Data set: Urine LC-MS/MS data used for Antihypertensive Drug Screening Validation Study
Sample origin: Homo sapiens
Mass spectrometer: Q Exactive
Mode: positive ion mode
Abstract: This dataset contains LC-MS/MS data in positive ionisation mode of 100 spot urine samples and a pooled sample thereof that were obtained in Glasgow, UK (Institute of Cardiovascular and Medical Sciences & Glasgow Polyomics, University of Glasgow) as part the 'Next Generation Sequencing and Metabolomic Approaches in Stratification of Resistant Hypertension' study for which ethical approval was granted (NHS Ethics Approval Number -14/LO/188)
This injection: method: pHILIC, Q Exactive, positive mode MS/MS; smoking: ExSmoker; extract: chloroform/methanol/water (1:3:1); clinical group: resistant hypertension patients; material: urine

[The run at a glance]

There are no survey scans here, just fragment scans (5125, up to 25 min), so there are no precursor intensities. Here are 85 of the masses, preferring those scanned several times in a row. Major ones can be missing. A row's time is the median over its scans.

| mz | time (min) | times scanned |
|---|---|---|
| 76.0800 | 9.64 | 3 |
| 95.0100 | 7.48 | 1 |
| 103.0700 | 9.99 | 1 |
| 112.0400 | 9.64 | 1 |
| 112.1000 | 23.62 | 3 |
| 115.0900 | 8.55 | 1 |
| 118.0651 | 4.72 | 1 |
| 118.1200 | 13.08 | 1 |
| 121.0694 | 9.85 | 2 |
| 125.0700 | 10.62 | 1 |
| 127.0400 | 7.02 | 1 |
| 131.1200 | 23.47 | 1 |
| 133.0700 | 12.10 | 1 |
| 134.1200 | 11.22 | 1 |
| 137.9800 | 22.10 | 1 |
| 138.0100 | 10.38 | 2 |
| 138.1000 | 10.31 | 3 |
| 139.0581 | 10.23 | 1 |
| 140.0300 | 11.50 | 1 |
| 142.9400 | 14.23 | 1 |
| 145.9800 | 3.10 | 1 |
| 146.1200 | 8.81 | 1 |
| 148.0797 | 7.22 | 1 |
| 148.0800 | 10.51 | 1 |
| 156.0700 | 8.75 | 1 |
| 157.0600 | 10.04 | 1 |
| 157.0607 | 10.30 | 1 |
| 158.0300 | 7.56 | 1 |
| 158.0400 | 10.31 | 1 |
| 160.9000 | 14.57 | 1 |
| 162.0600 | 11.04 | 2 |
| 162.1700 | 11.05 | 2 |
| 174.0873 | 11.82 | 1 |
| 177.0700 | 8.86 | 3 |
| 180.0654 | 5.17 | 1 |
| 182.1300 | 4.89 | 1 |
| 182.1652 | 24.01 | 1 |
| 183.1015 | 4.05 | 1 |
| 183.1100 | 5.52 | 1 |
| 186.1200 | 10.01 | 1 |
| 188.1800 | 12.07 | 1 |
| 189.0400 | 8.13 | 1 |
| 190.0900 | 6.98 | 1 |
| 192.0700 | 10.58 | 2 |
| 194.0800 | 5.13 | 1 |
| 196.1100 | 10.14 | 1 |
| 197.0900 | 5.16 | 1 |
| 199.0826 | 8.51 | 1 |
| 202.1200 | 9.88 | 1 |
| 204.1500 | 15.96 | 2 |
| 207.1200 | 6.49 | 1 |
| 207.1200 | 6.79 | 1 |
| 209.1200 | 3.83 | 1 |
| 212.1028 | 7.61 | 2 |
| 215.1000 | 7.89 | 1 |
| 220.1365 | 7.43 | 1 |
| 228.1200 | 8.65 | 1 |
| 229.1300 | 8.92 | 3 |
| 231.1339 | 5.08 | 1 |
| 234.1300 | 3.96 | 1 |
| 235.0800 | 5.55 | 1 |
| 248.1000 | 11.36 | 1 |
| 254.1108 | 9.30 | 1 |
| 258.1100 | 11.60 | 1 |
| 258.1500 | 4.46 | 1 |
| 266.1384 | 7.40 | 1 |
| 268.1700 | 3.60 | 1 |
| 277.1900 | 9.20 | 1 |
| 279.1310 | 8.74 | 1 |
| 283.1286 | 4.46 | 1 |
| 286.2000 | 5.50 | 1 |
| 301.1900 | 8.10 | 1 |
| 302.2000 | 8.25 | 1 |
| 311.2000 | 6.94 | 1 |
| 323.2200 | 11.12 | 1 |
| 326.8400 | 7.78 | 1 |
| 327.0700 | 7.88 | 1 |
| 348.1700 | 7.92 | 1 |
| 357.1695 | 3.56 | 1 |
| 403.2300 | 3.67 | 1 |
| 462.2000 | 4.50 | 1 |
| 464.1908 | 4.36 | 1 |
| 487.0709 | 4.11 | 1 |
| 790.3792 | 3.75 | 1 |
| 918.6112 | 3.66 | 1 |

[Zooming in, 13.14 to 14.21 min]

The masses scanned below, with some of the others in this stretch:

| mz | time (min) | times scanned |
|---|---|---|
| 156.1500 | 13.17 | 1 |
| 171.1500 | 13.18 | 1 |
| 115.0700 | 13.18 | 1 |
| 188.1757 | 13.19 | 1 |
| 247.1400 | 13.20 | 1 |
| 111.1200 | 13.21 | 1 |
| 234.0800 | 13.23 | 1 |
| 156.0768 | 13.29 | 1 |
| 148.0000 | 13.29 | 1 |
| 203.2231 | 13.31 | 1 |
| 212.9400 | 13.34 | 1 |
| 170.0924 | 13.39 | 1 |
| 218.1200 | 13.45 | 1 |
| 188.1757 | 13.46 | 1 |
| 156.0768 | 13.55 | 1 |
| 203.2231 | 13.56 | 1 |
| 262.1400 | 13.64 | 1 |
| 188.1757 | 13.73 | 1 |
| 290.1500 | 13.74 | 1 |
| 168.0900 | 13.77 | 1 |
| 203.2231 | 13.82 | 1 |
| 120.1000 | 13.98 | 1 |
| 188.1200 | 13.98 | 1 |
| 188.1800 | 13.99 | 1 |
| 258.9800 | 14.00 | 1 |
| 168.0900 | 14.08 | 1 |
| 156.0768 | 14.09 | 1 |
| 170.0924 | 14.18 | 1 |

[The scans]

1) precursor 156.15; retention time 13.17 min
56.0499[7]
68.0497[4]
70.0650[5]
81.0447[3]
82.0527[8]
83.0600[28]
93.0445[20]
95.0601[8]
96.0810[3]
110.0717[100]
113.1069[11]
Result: Small ions: 113.1069 C6H13N2+, 83.0600 C4H7N2+, 56.0499 C3H6N+. No formula scored well. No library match.

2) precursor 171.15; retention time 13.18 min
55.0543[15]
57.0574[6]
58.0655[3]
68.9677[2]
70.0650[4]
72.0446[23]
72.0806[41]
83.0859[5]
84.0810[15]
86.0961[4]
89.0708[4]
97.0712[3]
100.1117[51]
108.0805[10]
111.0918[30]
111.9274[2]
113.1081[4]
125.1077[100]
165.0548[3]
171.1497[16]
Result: Small ions: 125.1077 C7H13N2+, 111.0918 C6H11N2+, 100.1117 C6H14N+, 84.0810 C5H10N+, 72.0806 C4H10N+, 72.0446 C3H6NO+, 55.0543 C4H7+. No formula scored well. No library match.

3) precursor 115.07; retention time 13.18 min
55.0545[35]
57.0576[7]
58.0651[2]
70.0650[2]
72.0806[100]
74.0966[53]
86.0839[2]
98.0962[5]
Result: No formula scored well. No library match.

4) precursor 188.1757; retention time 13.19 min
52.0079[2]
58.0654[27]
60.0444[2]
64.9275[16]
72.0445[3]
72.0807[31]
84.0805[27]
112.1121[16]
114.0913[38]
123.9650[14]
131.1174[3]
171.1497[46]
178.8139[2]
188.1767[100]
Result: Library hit: N8-Acetylspermidine; C9H21N3O; [M+H]+; CC(O)=NCCCCNCCCN. Regioisomers cannot be ruled out by MS2. Class: Organic acids and derivatives > Carboximidic acids and derivatives.
Peak formulas, by exact mass:
- 58.0654: C3H8N+ loss of C6H14N2O
- 60.0444: C2H6NO+ loss of C7H16N2
- 72.0445: C3H6NO+ loss of C6H16N2
- 72.0807: C4H10N+ loss of C5H12N2O
- 84.0805: C5H10N+ loss of C4H12N2O
- 112.1121: C7H14N+ loss of C2H8N2O
- 114.0913: C6H12NO+ (*CCCCN=C(C)O)
- 131.1174: C6H15N2O+ (*NCCCCN=C(C)O)
- 171.1497: C9H19N2O+ loss of NH3
- 188.1767: precursor

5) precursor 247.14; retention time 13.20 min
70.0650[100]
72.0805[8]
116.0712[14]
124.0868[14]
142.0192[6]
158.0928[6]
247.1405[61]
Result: Small ions: 158.0928 C6H12N3O2+, 124.0868 C6H10N3+, 72.0805 C4H10N+, 70.0650 C4H8N+. No formula scored well. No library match.

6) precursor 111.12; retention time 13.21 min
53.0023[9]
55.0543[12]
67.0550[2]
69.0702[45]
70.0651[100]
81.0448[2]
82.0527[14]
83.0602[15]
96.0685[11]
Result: No formula scored well. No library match.

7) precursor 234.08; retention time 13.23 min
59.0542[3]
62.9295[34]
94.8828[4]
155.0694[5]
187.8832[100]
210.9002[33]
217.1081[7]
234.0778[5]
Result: Reads as inorganic or metal-containing ion.

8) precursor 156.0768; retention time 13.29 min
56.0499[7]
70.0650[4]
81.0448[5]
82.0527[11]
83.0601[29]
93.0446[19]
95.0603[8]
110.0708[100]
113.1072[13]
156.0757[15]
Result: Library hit: histidine; C6H9N3O2; [M+H]+; NC(Cc1c[nH]cn1)C(=O)O.
Peak formulas, by exact mass:
- 56.0499: C3H6N+ loss of C3H4N2O2
- 81.0448: C4H5N2+ (*Cc1c[nH]cn1)
- 83.0601: C4H7N2+ (*Cc1c[nH]cn1)
- 93.0446: C5H5N2+ loss of CH5NO2
- 95.0603: C5H7N2+ loss of CH3NO2
- 110.0708: C5H8N3+ histidine immonium
- 156.0757: precursor

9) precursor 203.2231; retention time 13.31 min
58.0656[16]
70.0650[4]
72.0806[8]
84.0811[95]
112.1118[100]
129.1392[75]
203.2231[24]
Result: Spermine, C10H26N4, [M+H]+, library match (level 2). SMILES NCCCNCCCCNCCCN No standard was run, so an isomer is possible. (Organic nitrogen compounds > Organonitrogen compounds).
Peak formulas, by exact mass:
- 58.0656: C3H8N+ loss of C7H19N3
- 70.0650: C4H8N+
- 72.0806: C4H10N+ loss of C6H17N3
- 84.0811: C5H10N+
- 129.1392: C7H17N2+ (*CCCCNCCCN)
- 203.2231: precursor

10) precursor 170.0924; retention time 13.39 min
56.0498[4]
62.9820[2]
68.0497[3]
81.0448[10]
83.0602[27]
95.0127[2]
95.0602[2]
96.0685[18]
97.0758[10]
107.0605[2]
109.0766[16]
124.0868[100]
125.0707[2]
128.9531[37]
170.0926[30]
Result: Level 2: 3-methylhistidine | C7H11N3O2 | [M+H]+ | Cn1cncc1CC(N)C(=O)O The isomer alpha-Methylhistidine (CC(N)(Cc1c[nH]cn1)C(=O)O) fits about as well. Class: Carboxylic acids and derivatives.
Peak formulas, by exact mass:
- 56.0498: C3H6N+ loss of C4H6N2O2
- 68.0497: C4H6N+ loss of C3H6N2O2
- 81.0448: C4H5N2+ loss of C3H7NO2
- 83.0602: C4H7N2+ loss of C3H5NO2
- 95.0602: C5H7N2+ loss of C2H5NO2
- 97.0758: C5H9N2+ loss of C2H3NO2
- 107.0605: C6H7N2+ loss of CH5NO2
- 109.0766: C6H9N2+ loss of CH3NO2
- 124.0868: C6H10N3+ loss of CH2O2
- 125.0707: C6H9N2O+ loss of CH3NO
- 170.0926: precursor

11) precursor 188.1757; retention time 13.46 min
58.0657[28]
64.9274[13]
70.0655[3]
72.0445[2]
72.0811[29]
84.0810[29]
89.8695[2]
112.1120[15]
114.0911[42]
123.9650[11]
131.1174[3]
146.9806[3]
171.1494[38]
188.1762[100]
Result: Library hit: N8-Acetylspermidine; C9H21N3O; [M+H]+; CC(O)=NCCCCNCCCN. Class: Organic acids and derivatives > Carboximidic acids and derivatives.
Peak formulas, by exact mass:
- 58.0657: C3H8N+ loss of C6H14N2O
- 70.0655: C4H8N+ loss of C5H14N2O
- 72.0445: C3H6NO+ loss of C6H16N2
- 72.0811: C4H10N+ loss of C5H12N2O
- 84.0810: C5H10N+ loss of C4H12N2O
- 112.1120: C7H14N+ loss of C2H8N2O
- 114.0911: C6H12NO+ (*CCCCN=C(C)O)
- 131.1174: C6H15N2O+ (*NCCCCN=C(C)O)
- 171.1494: C9H19N2O+ loss of NH3
- 188.1762: precursor

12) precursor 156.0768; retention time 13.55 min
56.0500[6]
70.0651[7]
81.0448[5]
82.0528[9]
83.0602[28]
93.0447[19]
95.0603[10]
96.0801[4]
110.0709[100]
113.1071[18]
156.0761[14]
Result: [M+H]+, C6H9N3O2, NC(Cc1c[nH]cn1)C(=O)O, histidine [level 2].
Peak formulas, by exact mass:
- 56.0500: C3H6N+ loss of C3H4N2O2
- 81.0448: C4H5N2+ (*Cc1c[nH]cn1)
- 83.0602: C4H7N2+ (*Cc1c[nH]cn1)
- 93.0447: C5H5N2+ loss of CH5NO2
- 95.0603: C5H7N2+ loss of CH3NO2
- 110.0709: C5H8N3+ histidine immonium
- 156.0761: precursor

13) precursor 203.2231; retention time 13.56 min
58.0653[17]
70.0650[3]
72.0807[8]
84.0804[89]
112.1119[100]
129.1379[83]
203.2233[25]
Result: Level 2: Spermine | C10H26N4 | [M+H]+ | NCCCNCCCCNCCCN.
Peak formulas, by exact mass:
- 58.0653: C3H8N+ loss of C7H19N3
- 70.0650: C4H8N+
- 72.0807: C4H10N+ loss of C6H17N3
- 84.0804: C5H10N+
- 129.1379: C7H17N2+ (*CCCCNCCCN)
- 203.2233: precursor

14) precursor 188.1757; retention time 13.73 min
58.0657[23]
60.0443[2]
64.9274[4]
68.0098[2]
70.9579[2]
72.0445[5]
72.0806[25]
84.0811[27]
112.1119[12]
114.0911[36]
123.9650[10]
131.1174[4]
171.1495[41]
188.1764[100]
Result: C9H21N3O, seen as [M+H]+. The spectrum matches N8-Acetylspermidine, CC(O)=NCCCCNCCCN (MSI level 2). Belongs to Carboximidic acids and derivatives.
Peak formulas, by exact mass:
- 58.0657: C3H8N+ loss of C6H14N2O
- 60.0443: C2H6NO+ loss of C7H16N2
- 72.0445: C3H6NO+ loss of C6H16N2
- 72.0806: C4H10N+ loss of C5H12N2O
- 84.0811: C5H10N+ loss of C4H12N2O
- 112.1119: C7H14N+ loss of C2H8N2O
- 114.0911: C6H12NO+ (*CCCCN=C(C)O)
- 131.1174: C6H15N2O+ (*NCCCCN=C(C)O)
- 171.1495: C9H19N2O+ loss of NH3
- 188.1764: precursor

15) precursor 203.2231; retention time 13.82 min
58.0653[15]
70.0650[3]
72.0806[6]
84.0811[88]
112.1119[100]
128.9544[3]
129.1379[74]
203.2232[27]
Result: [M+H]+ of Spermine (C10H26N4); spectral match. C(N)CCNCCCCNCCCN. Compound class: Organic nitrogen compounds > Organonitrogen compounds.
Peak formulas, by exact mass:
- 58.0653: C3H8N+ loss of C7H19N3
- 70.0650: C4H8N+
- 72.0806: C4H10N+ loss of C6H17N3
- 84.0811: C5H10N+
- 129.1379: C7H17N2+ (*CCCCNCCCN)
- 203.2232: precursor

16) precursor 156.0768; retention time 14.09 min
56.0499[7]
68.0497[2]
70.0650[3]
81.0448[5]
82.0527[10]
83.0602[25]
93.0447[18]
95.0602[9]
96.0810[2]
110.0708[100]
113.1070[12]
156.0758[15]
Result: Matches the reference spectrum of histidine. Formula C6H9N3O2, ion [M+H]+, structure NC(Cc1c[nH]cn1)C(=O)O. Compound class: Organic acids and derivatives / Carboxylic acids and derivatives.
Peak formulas, by exact mass:
- 56.0499: C3H6N+ loss of C3H4N2O2
- 68.0497: C4H6N+ loss of C2H4N2O2
- 81.0448: C4H5N2+ (*Cc1c[nH]cn1)
- 83.0602: C4H7N2+ (*Cc1c[nH]cn1)
- 93.0447: C5H5N2+ loss of CH5NO2
- 95.0602: C5H7N2+ loss of CH3NO2
- 110.0708: C5H8N3+ histidine immonium
- 156.0758: precursor

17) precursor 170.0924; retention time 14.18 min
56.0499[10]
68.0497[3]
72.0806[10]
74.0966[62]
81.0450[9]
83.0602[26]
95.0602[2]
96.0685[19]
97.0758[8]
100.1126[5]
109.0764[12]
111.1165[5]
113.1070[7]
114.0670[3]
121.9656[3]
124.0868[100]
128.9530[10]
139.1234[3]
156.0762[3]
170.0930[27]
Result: Level 3: C7H11N3O2 | [M+H]+ | 3-methylhistidine or isomer | C(c1cncn1C)C(N)C(=O)O Could also be alpha-Methylhistidine (CC(N)(Cc1c[nH]cn1)C(=O)O).
Peak formulas, by exact mass:
- 56.0499: C3H6N+ loss of C4H6N2O2
- 68.0497: C4H6N+ loss of C3H6N2O2
- 81.0450: C4H5N2+ loss of C3H7NO2
- 83.0602: C4H7N2+ loss of C3H5NO2
- 95.0602: C5H7N2+ loss of C2H5NO2
- 97.0758: C5H9N2+ loss of C2H3NO2
- 109.0764: C6H9N2+ loss of CH3NO2
- 124.0868: C6H10N3+ loss of CH2O2
- 170.0930: precursor

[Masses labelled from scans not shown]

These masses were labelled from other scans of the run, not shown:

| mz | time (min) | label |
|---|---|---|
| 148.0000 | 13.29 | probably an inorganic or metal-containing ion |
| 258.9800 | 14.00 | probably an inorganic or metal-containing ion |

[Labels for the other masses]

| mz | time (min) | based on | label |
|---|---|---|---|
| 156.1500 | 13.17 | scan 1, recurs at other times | no label (perhaps background, or a peak's tail) |
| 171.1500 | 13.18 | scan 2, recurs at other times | no label (perhaps background, or a peak's tail) |
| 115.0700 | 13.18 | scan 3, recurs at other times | no label (perhaps background, or a peak's tail) |
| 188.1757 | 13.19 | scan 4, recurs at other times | putatively N8-Acetylspermidine, C9H21N3O [M+H]+ (perhaps background, or a peak's tail) |
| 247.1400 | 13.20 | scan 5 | no label |
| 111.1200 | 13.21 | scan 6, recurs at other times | no label (perhaps background, or a peak's tail) |
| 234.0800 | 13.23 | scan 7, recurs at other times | probably an inorganic or metal-containing ion (perhaps background, or a peak's tail) |
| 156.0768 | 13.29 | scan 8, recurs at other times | putatively histidine, C6H9N3O2 [M+H]+ (perhaps background, or a peak's tail) |
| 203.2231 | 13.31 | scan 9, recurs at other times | putatively Spermine, C10H26N4 [M+H]+ (perhaps background, or a peak's tail) |
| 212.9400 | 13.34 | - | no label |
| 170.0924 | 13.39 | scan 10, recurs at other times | putatively 3-methylhistidine or an isomer, C7H11N3O2 [M+H]+ (perhaps background, or a peak's tail) |
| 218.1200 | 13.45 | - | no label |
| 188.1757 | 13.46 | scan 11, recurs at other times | putatively N8-Acetylspermidine, C9H21N3O [M+H]+ (perhaps background, or a peak's tail) |
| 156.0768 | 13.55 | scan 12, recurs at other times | putatively histidine, C6H9N3O2 [M+H]+ (perhaps background, or a peak's tail) |
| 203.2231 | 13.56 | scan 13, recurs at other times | putatively Spermine, C10H26N4 [M+H]+ (perhaps background, or a peak's tail) |
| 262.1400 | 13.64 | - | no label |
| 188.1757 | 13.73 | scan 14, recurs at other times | putatively N8-Acetylspermidine, C9H21N3O [M+H]+ (perhaps background, or a peak's tail) |
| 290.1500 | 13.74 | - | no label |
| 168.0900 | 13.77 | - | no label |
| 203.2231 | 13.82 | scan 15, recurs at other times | putatively Spermine, C10H26N4 [M+H]+ (perhaps background, or a peak's tail) |
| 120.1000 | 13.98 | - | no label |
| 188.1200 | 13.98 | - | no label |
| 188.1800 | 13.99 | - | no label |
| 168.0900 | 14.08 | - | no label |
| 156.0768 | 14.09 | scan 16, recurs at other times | putatively histidine, C6H9N3O2 [M+H]+ (perhaps background, or a peak's tail) |
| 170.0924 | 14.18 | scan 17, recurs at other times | tentatively 3-methylhistidine or an isomer, C7H11N3O2 [M+H]+ (perhaps background, or a peak's tail) |